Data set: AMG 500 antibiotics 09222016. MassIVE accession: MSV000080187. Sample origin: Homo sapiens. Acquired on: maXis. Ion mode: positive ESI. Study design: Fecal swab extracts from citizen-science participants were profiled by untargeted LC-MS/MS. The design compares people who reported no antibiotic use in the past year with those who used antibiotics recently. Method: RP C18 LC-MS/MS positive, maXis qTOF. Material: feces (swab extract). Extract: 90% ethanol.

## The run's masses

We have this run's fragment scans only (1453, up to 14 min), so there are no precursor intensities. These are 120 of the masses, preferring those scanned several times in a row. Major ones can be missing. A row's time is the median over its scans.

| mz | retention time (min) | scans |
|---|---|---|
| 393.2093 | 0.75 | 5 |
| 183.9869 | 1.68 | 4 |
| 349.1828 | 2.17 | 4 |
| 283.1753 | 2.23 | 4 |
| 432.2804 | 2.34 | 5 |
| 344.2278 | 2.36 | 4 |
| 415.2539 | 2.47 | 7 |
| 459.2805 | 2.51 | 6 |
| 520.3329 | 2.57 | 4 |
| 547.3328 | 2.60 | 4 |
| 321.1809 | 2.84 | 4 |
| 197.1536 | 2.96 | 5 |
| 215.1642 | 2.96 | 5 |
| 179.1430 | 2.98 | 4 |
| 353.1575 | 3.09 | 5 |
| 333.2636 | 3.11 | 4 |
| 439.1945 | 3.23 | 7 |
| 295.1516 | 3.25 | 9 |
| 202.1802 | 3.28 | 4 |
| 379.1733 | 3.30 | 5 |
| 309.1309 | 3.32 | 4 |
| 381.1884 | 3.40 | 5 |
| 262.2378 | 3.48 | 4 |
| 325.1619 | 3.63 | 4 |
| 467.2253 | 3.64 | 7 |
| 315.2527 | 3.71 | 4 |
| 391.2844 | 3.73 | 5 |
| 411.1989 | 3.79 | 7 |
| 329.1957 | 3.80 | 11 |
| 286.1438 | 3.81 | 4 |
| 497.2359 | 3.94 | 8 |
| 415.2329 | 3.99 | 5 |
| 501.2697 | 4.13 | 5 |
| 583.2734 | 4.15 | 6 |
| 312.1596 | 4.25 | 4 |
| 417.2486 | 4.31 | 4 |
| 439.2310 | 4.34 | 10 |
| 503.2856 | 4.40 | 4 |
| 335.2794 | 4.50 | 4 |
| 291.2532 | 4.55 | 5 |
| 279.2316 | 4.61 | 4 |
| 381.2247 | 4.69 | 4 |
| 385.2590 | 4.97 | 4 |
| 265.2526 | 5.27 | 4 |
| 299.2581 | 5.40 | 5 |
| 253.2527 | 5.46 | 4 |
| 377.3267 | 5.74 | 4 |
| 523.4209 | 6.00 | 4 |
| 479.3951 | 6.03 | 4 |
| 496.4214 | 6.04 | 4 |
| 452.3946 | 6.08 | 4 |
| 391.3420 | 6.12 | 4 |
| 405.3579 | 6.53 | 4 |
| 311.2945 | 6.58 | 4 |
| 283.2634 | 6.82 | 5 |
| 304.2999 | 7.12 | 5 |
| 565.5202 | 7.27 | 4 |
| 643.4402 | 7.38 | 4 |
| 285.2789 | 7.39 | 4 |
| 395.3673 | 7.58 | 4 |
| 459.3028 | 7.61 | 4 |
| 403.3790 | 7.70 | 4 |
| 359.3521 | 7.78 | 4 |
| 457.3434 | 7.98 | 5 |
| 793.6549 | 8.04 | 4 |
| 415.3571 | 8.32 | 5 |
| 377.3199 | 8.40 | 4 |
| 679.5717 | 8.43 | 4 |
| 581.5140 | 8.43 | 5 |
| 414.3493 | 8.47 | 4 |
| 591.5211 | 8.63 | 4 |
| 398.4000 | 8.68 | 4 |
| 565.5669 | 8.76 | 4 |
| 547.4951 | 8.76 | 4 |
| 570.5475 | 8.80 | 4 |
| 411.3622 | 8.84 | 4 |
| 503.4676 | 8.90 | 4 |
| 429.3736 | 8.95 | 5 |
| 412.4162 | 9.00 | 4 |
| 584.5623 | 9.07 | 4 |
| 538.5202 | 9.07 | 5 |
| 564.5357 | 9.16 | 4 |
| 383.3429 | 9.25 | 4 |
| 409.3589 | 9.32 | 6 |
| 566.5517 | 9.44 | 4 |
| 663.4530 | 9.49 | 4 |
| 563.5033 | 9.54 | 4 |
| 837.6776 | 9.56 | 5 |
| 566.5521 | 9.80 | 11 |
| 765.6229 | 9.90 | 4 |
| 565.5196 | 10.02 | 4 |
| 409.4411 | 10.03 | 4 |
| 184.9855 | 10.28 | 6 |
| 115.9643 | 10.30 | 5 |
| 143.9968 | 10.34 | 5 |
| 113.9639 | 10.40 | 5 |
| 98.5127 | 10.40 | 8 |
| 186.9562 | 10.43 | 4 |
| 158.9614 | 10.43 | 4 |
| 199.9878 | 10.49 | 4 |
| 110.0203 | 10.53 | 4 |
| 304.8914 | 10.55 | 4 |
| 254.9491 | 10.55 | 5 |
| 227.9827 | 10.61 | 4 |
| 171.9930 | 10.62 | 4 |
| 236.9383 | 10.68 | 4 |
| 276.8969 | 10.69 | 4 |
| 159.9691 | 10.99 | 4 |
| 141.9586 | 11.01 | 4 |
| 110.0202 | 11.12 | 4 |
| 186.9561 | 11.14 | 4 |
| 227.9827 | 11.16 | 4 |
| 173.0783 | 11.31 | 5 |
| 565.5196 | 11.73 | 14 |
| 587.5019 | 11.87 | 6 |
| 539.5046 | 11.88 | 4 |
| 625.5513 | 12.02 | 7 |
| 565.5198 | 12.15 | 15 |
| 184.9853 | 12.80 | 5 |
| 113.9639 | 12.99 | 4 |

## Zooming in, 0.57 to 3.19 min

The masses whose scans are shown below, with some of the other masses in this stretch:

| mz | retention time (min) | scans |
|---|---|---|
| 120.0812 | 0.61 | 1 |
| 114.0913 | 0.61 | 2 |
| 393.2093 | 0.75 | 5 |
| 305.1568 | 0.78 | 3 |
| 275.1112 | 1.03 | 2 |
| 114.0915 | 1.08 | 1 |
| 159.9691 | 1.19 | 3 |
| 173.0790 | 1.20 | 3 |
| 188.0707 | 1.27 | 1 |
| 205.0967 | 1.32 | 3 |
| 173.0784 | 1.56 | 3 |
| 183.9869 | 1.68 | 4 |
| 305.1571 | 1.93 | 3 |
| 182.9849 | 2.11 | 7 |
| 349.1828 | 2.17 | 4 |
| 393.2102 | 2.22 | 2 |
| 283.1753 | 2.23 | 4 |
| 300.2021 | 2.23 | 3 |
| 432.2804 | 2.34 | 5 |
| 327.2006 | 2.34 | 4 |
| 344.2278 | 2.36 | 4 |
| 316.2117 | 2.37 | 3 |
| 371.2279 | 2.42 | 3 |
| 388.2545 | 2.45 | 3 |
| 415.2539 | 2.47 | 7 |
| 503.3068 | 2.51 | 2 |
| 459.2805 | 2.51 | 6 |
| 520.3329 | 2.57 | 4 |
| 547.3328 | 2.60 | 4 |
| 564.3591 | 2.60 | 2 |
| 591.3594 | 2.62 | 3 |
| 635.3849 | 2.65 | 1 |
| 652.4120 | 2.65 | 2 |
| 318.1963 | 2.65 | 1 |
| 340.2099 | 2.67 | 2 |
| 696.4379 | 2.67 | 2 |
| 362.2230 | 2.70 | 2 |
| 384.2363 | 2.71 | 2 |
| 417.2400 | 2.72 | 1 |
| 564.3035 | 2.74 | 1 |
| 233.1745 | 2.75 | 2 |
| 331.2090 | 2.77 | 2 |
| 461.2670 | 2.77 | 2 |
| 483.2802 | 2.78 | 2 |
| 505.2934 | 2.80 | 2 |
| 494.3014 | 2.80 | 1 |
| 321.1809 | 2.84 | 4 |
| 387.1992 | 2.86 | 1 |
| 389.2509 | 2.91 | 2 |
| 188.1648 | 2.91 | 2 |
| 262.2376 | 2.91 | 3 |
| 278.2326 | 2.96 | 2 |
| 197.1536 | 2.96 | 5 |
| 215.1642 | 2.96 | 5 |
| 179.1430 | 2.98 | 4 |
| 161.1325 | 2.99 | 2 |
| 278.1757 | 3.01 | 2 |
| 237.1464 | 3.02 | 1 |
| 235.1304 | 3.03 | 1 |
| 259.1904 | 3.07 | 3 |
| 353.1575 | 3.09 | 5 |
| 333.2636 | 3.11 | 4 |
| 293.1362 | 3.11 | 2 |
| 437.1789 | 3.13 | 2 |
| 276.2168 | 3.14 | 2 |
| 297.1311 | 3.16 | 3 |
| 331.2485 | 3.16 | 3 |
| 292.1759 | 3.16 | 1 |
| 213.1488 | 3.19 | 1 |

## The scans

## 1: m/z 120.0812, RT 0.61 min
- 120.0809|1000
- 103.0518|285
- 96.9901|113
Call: Ion formula C8H10N+; adduct and structure open. This scan alone may not settle the call.

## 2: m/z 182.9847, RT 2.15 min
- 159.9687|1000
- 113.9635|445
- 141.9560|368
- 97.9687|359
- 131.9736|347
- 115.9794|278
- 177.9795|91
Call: Likely inorganic or metal-containing ion.

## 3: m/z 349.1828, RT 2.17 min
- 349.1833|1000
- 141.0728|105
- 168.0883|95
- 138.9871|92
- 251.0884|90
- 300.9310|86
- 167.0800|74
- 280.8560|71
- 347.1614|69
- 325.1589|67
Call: Tentative composition C14H30NaO8+. This ion alone may not settle the call.

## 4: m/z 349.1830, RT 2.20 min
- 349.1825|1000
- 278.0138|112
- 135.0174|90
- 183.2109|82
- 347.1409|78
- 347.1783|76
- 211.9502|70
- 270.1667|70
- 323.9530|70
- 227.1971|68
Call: Tentative composition C14H30NaO8+. This ion alone may not settle the call.

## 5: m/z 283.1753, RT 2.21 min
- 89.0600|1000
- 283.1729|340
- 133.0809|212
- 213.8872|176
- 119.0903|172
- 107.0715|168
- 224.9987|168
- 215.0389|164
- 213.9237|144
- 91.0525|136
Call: Tentatively Hexaethylene glycol, OCCOCCOCCOCCOCCOCCO or a related isomer (C12H26O7, [M+H]+).

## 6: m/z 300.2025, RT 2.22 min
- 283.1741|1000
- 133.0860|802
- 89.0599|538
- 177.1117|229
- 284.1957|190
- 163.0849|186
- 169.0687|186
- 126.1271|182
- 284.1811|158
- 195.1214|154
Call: Comes out with scan 5, and the two masses fit one molecule, C12H26O7, as [M+H]+ there and [M+NH4]+ here. So this ion is probably C12H30NO7+.

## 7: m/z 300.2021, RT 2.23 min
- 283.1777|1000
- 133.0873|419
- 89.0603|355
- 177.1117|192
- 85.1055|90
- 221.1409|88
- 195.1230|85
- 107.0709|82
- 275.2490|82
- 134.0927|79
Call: Comes out with scan 5, and the two masses fit one molecule, C12H26O7, as [M+H]+ there and [M+NH4]+ here. The ion is then C12H30NO7+.

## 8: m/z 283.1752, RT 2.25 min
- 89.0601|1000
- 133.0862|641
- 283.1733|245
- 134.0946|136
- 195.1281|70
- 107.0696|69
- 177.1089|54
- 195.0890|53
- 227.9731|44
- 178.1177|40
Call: Tentatively Hexaethylene glycol, OCCOCCOCCOCCOCCOCCO (C12H26O7, [M+H]+).
Assigned peaks: m/z 89.0601 C4H9O2+ | m/z 107.0696 C4H11O3+ | m/z 133.0862 C6H13O3+ | m/z 283.1733 C12H27O7+ (precursor)
Ranked candidates for C12H26O7 [M+H]+: 0.58 Hexaethylene glycol, OCCOCCOCCOCCOCCOCCO | 0.42 none of these

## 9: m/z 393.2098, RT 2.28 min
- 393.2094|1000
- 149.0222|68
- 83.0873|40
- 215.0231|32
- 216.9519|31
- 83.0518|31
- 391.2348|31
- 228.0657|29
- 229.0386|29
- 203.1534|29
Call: Tentative composition C16H34NaO9+. This ion alone may not settle the call.

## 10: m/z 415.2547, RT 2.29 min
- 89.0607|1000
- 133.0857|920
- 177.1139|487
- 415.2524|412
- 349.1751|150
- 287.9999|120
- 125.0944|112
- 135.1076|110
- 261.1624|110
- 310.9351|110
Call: Tentatively Nonaethylene glycol, OCCOCCOCCOCCOCCOCCOCCOCCOCCO (C18H38O10, [M+H]+). Class: Organooxygen compounds.
Assigned peaks: m/z 89.0607 C4H9O2+ | m/z 133.0857 C6H13O3+ | m/z 415.2524 C18H39O10+ (precursor)
Ranked candidates for C18H38O10 [M+H]+: 0.67 Nonaethylene glycol, OCCOCCOCCOCCOCCOCCOCCOCCOCCO | 0.04 OCCOCCOCCOCC(COCCO)COCCOCCOCCO | 0.29 none of these

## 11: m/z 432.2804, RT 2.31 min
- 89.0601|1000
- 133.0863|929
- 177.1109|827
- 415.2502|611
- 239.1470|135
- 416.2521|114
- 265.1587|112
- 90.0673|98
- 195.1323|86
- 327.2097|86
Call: Tentatively Nonaethylene glycol, OCCOCCOCCOCCOCCOCCOCCOCCOCCO (C18H38O10, [M+NH4]+). This ion alone may not settle the call.
Assigned peaks: m/z 89.0601 C4H9O2+ | m/z 133.0863 C6H13O3+

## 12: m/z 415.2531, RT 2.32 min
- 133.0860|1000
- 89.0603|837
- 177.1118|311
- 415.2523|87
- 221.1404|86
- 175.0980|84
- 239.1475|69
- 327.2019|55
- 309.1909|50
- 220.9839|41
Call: Likely Nonaethylene glycol, OCCOCCOCCOCCOCCOCCOCCOCCOCCO (C18H38O10, [M+H]+). Class: Organooxygen compounds.
Assigned peaks: m/z 89.0603 C4H9O2+ (*CCOCCO) | m/z 133.0860 C6H13O3+ (*CCOCCOCCO) | m/z 177.1118 C8H17O4+ (*CCOCCOCCOCCO) | m/z 309.1909 C14H29O7+ (*CCOCCOCCOCCOCCOCCOCCO) | m/z 327.2019 C14H31O8+ (*OCCOCCOCCOCCOCCOCCOCCO) | m/z 415.2523 C18H39O10+ (precursor)
Ranked candidates for C18H38O10 [M+H]+: 0.82 Nonaethylene glycol, OCCOCCOCCOCCOCCOCCOCCOCCOCCO | 0.18 none of these

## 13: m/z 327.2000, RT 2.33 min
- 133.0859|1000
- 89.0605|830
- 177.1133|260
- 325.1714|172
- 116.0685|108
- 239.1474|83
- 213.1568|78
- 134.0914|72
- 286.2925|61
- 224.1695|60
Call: [M+H]+ of C14H30O8; probably heptaethylene glycol, OCCOCCOCCOCCOCCOCCOCCO or a near isomer.
Assigned peaks: m/z 89.0605 C4H9O2+ | m/z 133.0859 C6H13O3+
Ranked candidates for C14H30O8 [M+H]+: 0.43 heptaethylene glycol, OCCOCCOCCOCCOCCOCCOCCO | 0.57 none of these

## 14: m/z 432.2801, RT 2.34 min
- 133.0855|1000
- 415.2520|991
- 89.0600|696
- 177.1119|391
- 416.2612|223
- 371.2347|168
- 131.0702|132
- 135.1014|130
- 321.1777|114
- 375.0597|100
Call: Likely Nonaethylene glycol, OCCOCCOCCOCCOCCOCCOCCOCCOCCO (C18H38O10, [M+NH4]+). Class: Organooxygen compounds.
Assigned peaks: m/z 89.0600 C4H9O2+ (*CCOCCO) | m/z 131.0702 C6H11O3+ | m/z 133.0855 C6H13O3+ (*CCOCCOCCO) | m/z 135.1014 C6H15O3+ (*CCOCCOCCO) | m/z 177.1119 C8H17O4+ (*CCOCCOCCOCCO)
Ranked candidates for C18H38O10 [M+NH4]+: 0.80 Nonaethylene glycol, OCCOCCOCCOCCOCCOCCOCCOCCOCCO | 0.20 none of these

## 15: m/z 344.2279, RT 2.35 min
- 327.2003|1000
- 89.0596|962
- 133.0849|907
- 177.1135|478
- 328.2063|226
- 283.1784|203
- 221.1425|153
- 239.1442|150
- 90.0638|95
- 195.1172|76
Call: Comes out with scan 13, and the two masses fit one molecule, C14H30O8, as [M+H]+ there and [M+NH4]+ here. The ion is then C14H34NO8+.

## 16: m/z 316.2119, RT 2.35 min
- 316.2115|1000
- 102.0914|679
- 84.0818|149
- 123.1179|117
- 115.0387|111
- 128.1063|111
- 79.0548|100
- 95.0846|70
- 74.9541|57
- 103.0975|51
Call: C16H30NO5+; most likely C16H29NO5 as [M+H]+. No structure assigned.
Assigned peaks: m/z 79.0548 C6H7+ | m/z 84.0818 C5H10N+ | m/z 95.0846 C7H11+ | m/z 102.0914 C5H12NO+ | m/z 115.0387 C5H7O3+ | m/z 128.1063 C7H14NO+ | m/z 316.2115 C16H30NO5+ (precursor)
Ranked candidates for C16H29NO5 [M+H]+: 0.05 O=C(CCCCCCCO)C(CO)C(=O)N1CCCC1CO (in silico) | 0.05 COC(=O)CCC(=O)OCCN1C(C)(C)CC(O)CC1(C)C | 0.90 none of these

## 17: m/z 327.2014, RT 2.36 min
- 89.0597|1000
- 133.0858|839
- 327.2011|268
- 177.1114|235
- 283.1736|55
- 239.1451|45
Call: Tentatively heptaethylene glycol, OCCOCCOCCOCCOCCOCCOCCO (C14H30O8, [M+H]+). This scan alone may not settle the call.
Assigned peaks: m/z 89.0597 C4H9O2+ | m/z 133.0858 C6H13O3+ | m/z 177.1114 C8H17O4+ | m/z 327.2011 C14H31O8+ (precursor)
Ranked candidates for C14H30O8 [M+H]+: 0.57 heptaethylene glycol, OCCOCCOCCOCCOCCOCCOCCO | 0.43 none of these

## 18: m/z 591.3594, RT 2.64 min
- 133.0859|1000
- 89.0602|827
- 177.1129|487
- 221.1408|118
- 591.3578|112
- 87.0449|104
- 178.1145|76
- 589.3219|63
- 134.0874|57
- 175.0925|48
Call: Best structure, with high confidence: HO-PEG13-OH, OCCOCCOCCOCCOCCOCCOCCOCCOCCOCCOCCOCCOCCO (C26H54O14, [M+H]+). Class: Organooxygen compounds.
Assigned peaks: m/z 87.0449 C4H7O2+ | m/z 89.0602 C4H9O2+ (*CCOCCO) | m/z 133.0859 C6H13O3+ (*CCOCCOCCO) | m/z 177.1129 C8H17O4+ (*CCOCCOCCOCCO) | m/z 591.3578 C26H55O14+ (precursor)
Ranked candidates for C26H54O14 [M+H]+: 0.93 HO-PEG13-OH, OCCOCCOCCOCCOCCOCCOCCOCCOCCOCCOCCOCCOCCO | 0.07 none of these

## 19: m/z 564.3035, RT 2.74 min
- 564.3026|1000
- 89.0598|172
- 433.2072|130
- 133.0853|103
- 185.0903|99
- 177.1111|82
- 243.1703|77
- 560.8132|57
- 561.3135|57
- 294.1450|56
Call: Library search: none. No formula scored well. Fragments with one fitting formula: 89.0598 C4H9O2+. Often a marker: 89.0598 (polyethylene glycol unit); isomers are possible.

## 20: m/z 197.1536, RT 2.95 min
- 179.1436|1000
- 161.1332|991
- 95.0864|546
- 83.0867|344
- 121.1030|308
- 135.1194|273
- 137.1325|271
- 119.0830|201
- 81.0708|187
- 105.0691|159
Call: Ion formula C12H21O2+; adduct and structure open. This ion alone may not settle the call.
Assigned peaks: m/z 81.0708 C6H9+ | m/z 95.0864 C7H11+ | m/z 105.0691 C8H9+ | m/z 137.1325 C10H17+ | m/z 161.1332 C12H17+ | m/z 179.1436 C12H19O+

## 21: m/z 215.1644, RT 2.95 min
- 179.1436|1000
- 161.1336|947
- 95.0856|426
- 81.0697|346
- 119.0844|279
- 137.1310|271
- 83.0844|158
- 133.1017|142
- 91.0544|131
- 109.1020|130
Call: Ion formula C12H23O3+; adduct and structure open. This ion alone may not settle the call.
Assigned peaks: m/z 81.0697 C6H9+ | m/z 91.0544 C7H7+ | m/z 95.0856 C7H11+ | m/z 109.1020 C8H13+ | m/z 133.1017 C10H13+ | m/z 179.1436 C12H19O+

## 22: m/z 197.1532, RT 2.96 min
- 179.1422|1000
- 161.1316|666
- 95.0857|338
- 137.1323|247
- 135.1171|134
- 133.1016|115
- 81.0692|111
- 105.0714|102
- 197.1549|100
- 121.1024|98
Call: Ion formula C12H21O2+; adduct and structure open. This ion alone may not settle the call.
Assigned peaks: m/z 81.0692 C6H9+ | m/z 95.0857 C7H11+ | m/z 133.1016 C10H13+ | m/z 135.1171 C10H15+ | m/z 137.1323 C10H17+ | m/z 161.1316 C12H17+ | m/z 197.1549 C12H21O2+ (precursor)

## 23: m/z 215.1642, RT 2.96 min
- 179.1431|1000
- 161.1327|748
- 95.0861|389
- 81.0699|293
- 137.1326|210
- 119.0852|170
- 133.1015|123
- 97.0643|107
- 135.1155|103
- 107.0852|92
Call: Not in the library, but it fragments like 3-hydroxylauric acid (CCCCCCCCCC(O)CC(=O)O) offset by -2.0157 = -H2. Likely C12H22O3, observed as [M+H]+. Reads as two fewer hydrogens (one more ring or double bond). The link is tentative.
Assigned peaks: m/z 81.0699 C6H9+ | m/z 95.0861 C7H11+ | m/z 97.0643 C6H9O+ | m/z 107.0852 C8H11+ | m/z 119.0852 C9H11+ | m/z 133.1015 C10H13+ | m/z 137.1326 C10H17+ | m/z 161.1327 C12H17+ | m/z 179.1431 C12H19O+

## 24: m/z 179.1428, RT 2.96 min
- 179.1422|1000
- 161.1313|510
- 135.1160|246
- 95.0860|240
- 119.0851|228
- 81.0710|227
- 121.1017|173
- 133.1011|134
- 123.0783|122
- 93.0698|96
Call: Comes out with scan 23, and together they fit one molecule, C12H22O3, as [M+H]+ there and [M+H-2H2O]+ here. The ion is then C12H19O+.
Assigned peaks: m/z 93.0698 C7H9+ | m/z 95.0860 C7H11+ | m/z 119.0851 C9H11+ | m/z 121.1017 C9H13+ | m/z 133.1011 C10H13+ | m/z 135.1160 C10H15+ | m/z 179.1422 C12H19O+ (precursor)
Ranked candidates for C12H18O [M+H]+: 0.04 1-(4,7,7-trimethyl-3-bicyclo[4.1.0]hept-4-enyl)ethanone, CC(=O)C1CC2C(C=C1C)C2(C)C | 0.04 6,6-dimethyl-10-methylidene-1-oxaspiro[4.5]dec-3-ene, C=C1CCCC(C)(C)C12C=CCO2 | 0.04 1-(2,4,6,6-tetramethylcyclohexa-1,3-dien-1-yl)ethanone, CC(=O)C1=C(C)C=C(C)CC1(C)C | 0.88 none of these

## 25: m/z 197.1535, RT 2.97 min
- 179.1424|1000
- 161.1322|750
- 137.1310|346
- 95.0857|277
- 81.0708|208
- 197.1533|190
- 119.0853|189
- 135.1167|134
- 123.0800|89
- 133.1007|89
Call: Comes out with scan 23, and together they fit one molecule, C12H22O3, as [M+H]+ there and [M+H-H2O]+ here. That would make the ion C12H21O2+.
Assigned peaks: m/z 81.0708 C6H9+ | m/z 95.0857 C7H11+ | m/z 119.0853 C9H11+ | m/z 123.0800 C8H11O+ | m/z 133.1007 C10H13+ | m/z 135.1167 C10H15+ | m/z 161.1322 C12H17+ | m/z 179.1424 C12H19O+ | m/z 197.1533 C12H21O2+ (precursor)

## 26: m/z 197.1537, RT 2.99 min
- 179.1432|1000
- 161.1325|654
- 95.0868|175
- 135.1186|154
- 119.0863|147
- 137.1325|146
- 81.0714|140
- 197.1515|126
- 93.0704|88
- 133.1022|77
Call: Appears at about the same time as scan 23, and the two masses fit one molecule, C12H22O3, as [M+H]+ there and [M+H-H2O]+ here. That would make the ion C12H21O2+.
Assigned peaks: m/z 93.0704 C7H9+ | m/z 119.0863 C9H11+ | m/z 133.1022 C10H13+ | m/z 137.1325 C10H17+ | m/z 161.1325 C12H17+ | m/z 179.1432 C12H19O+ | m/z 197.1515 C12H21O2+ (precursor)

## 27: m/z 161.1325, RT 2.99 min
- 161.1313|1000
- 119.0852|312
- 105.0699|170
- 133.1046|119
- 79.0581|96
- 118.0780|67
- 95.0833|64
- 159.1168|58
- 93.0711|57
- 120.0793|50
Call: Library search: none. No formula scored well. Losses from the precursor: C3H6 to 119.0852, C4H8 to 105.0699, C5H8 to 93.0711. Fragments with one fitting formula: 159.1168 C12H15+, 119.0852 C9H11+, 105.0699 C8H9+.

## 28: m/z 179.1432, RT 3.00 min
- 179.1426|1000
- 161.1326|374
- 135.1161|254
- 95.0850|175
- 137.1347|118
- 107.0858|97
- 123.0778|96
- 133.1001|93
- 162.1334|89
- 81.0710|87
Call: Elutes with scan 23, and together they fit one molecule, C12H22O3, as [M+H]+ there and [M+H-2H2O]+ here. The ion is then C12H19O+.
Assigned peaks: m/z 95.0850 C7H11+ | m/z 107.0858 C8H11+ | m/z 135.1161 C10H15+ | m/z 161.1326 C12H17+ | m/z 179.1426 C12H19O+ (precursor)

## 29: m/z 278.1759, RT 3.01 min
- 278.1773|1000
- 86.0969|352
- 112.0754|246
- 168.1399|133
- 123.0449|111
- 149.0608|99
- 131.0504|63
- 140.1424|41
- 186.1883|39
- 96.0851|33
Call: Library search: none. No formula scored well. Fragments with one fitting formula: 86.0969 C5H12N+. Often a marker: 86.0969 (leucine or isoleucine immonium); isomers are possible.

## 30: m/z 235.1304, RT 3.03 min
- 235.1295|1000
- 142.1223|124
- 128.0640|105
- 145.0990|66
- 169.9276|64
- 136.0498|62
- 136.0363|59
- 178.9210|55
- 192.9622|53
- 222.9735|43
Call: Tentative composition C12H20NaO3+. Possibly formed in the source.

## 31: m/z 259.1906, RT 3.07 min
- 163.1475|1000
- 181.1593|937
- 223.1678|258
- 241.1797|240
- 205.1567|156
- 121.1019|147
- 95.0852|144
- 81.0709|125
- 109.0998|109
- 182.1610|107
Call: Ion formula C14H27O4+; adduct and structure open. This ion alone may not settle the call.
Assigned peaks: m/z 81.0709 C6H9+ | m/z 95.0852 C7H11+ | m/z 121.1019 C9H13+ | m/z 163.1475 C12H19+ | m/z 181.1593 C12H21O+ | m/z 241.1797 C14H25O3+

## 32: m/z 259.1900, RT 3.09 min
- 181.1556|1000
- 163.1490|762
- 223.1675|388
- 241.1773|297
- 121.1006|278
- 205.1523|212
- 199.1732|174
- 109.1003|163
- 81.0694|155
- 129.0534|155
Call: Tentative composition C14H27O4+.

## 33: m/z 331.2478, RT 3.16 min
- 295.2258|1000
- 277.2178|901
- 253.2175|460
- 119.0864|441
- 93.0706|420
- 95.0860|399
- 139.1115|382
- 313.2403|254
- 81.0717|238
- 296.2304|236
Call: Ion formula C18H35O5+; adduct and structure open.

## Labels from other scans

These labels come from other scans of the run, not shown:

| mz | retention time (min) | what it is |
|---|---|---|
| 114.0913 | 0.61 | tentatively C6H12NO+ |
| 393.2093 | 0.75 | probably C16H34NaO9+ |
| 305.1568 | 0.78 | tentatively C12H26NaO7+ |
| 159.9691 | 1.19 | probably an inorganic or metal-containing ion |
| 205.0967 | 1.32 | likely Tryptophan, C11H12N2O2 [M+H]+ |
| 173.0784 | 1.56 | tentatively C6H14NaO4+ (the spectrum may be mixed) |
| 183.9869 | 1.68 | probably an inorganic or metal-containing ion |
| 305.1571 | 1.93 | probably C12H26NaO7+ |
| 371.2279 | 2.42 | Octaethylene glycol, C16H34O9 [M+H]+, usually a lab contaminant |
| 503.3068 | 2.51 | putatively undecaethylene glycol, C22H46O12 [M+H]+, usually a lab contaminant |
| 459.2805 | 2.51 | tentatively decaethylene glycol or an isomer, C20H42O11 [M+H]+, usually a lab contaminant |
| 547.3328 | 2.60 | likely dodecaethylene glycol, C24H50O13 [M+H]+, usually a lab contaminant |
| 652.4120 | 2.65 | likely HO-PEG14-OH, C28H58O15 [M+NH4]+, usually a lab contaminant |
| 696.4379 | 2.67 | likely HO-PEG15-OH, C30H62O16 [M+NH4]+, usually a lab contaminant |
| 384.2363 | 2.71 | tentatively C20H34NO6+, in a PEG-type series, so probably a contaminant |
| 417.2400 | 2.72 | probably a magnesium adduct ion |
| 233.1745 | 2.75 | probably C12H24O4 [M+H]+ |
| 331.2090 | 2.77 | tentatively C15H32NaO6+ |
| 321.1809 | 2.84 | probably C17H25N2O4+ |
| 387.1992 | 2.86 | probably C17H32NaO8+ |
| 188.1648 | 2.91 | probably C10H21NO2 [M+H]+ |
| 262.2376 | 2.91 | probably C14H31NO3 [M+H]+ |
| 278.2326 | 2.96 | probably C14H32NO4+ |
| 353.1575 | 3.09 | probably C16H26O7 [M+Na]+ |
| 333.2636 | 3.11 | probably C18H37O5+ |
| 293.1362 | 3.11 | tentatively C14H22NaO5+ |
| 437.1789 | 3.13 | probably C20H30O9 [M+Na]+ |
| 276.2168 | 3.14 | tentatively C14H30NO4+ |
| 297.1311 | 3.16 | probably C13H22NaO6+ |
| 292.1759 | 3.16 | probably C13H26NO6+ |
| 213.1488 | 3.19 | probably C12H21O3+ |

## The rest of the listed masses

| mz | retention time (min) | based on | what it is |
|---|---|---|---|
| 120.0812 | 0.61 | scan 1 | probably C8H10N+ |
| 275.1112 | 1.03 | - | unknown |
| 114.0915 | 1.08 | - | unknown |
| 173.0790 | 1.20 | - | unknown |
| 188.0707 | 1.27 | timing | probably [M+H-NH3]+ of the molecule that gives 205.0967 (likely Tryptophan) |
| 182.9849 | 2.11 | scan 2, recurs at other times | probably an inorganic or metal-containing ion (perhaps background, or a peak's tail) |
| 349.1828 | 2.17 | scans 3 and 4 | tentatively C14H30NaO8+ |
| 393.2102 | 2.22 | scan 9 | tentatively C16H34NaO9+ |
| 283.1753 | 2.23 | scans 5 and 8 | tentatively Hexaethylene glycol or an isomer, C12H26O7 [M+H]+, usually a lab contaminant |
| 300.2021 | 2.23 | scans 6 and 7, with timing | probably [M+NH4]+ of the molecule that gives 283.1753 (tentatively Hexaethylene glycol or an isomer), usually a lab contaminant |
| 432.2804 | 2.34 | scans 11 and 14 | likely Nonaethylene glycol, C18H38O10 [M+NH4]+, usually a lab contaminant |
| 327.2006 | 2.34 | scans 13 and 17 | likely heptaethylene glycol or an isomer, C14H30O8 [M+H]+, usually a lab contaminant |
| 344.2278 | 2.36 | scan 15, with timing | probably [M+NH4]+ of the molecule that gives 327.2006 (likely heptaethylene glycol or an isomer), usually a lab contaminant |
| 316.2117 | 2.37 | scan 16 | probably C16H29NO5 [M+H]+ |
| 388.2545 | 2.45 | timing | probably [M+NH4]+ of the molecule that gives 371.2279 (Octaethylene glycol), usually a lab contaminant |
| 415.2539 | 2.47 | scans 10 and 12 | likely Nonaethylene glycol, C18H38O10 [M+H]+, usually a lab contaminant |
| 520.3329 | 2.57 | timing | probably [M+NH4]+ of the molecule that gives 503.3068 (putatively undecaethylene glycol), usually a lab contaminant |
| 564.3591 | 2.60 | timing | probably [M+NH4]+ of the molecule that gives 547.3328 (likely dodecaethylene glycol), usually a lab contaminant |
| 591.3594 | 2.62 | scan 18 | HO-PEG13-OH, C26H54O14 [M+H]+, usually a lab contaminant |
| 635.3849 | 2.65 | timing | probably [M+H]+ of the molecule that gives 652.4120 (likely HO-PEG14-OH), usually a lab contaminant |
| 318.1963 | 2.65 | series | likely a PEG-type polymer or detergent, in a series 44.026 Da apart in neutral mass |
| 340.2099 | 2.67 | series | likely a PEG-type polymer or detergent, in a series 44.026 Da apart in neutral mass |
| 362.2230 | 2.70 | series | likely a PEG-type polymer or detergent, in a series 44.026 Da apart in neutral mass |
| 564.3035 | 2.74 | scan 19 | unknown |
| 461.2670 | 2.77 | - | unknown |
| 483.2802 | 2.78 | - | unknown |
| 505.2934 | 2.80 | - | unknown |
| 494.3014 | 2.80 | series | likely a PEG-type polymer or detergent, in a series 44.026 Da apart in neutral mass |
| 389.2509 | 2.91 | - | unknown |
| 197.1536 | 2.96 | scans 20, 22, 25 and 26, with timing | probably [M+H-H2O]+ of the molecule that gives 215.1642 (C12H22O3) |
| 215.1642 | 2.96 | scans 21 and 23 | probably C12H22O3 [M+H]+ |
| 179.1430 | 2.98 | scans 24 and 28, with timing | probably [M+H-2H2O]+ of the molecule that gives 215.1642 (C12H22O3) |
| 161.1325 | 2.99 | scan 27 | unknown |
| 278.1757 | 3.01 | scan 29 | unknown |
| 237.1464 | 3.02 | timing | probably [M+Na]+ of the molecule that gives 215.1642 (C12H22O3) |
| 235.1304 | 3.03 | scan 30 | tentatively C12H20NaO3+ |
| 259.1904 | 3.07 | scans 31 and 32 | probably C14H27O4+ |
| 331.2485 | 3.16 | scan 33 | probably C18H35O5+ |

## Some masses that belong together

- At 1.32 min, 2 masses probably come from one molecule, likely Tryptophan (C11H12N2O2): 205.0967 [M+H]+ and 188.0707 [M+H-NH3]+.
- At 2.23 min, 2 masses probably come from one molecule, tentatively Hexaethylene glycol or an isomer (C12H26O7), usually a lab contaminant: 283.1753 [M+H]+ and 300.2021 [M+NH4]+.
- At 2.34 min, 2 masses probably come from one molecule, likely heptaethylene glycol or an isomer (C14H30O8), usually a lab contaminant: 327.2006 [M+H]+ and 344.2278 [M+NH4]+.
- At 2.42 min, 2 masses probably come from one molecule, Octaethylene glycol (C16H34O9), usually a lab contaminant: 371.2279 [M+H]+ and 388.2545 [M+NH4]+.
- At 2.51 min, 2 masses probably come from one molecule, putatively undecaethylene glycol (C22H46O12), usually a lab contaminant: 503.3068 [M+H]+ and 520.3329 [M+NH4]+.
- At 2.60 min, 2 masses probably come from one molecule, likely dodecaethylene glycol (C24H50O13), usually a lab contaminant: 547.3328 [M+H]+ and 564.3591 [M+NH4]+.
- At 2.65 min, 2 masses probably come from one molecule, likely HO-PEG14-OH (C28H58O15), usually a lab contaminant: 652.4120 [M+NH4]+ and 635.3849 [M+H]+.
- At 2.96 min, 4 masses probably come from one molecule, C12H22O3: 215.1642 [M+H]+, 237.1464 [M+Na]+, 197.1536 [M+H-H2O]+ and 179.1430 [M+H-2H2O]+.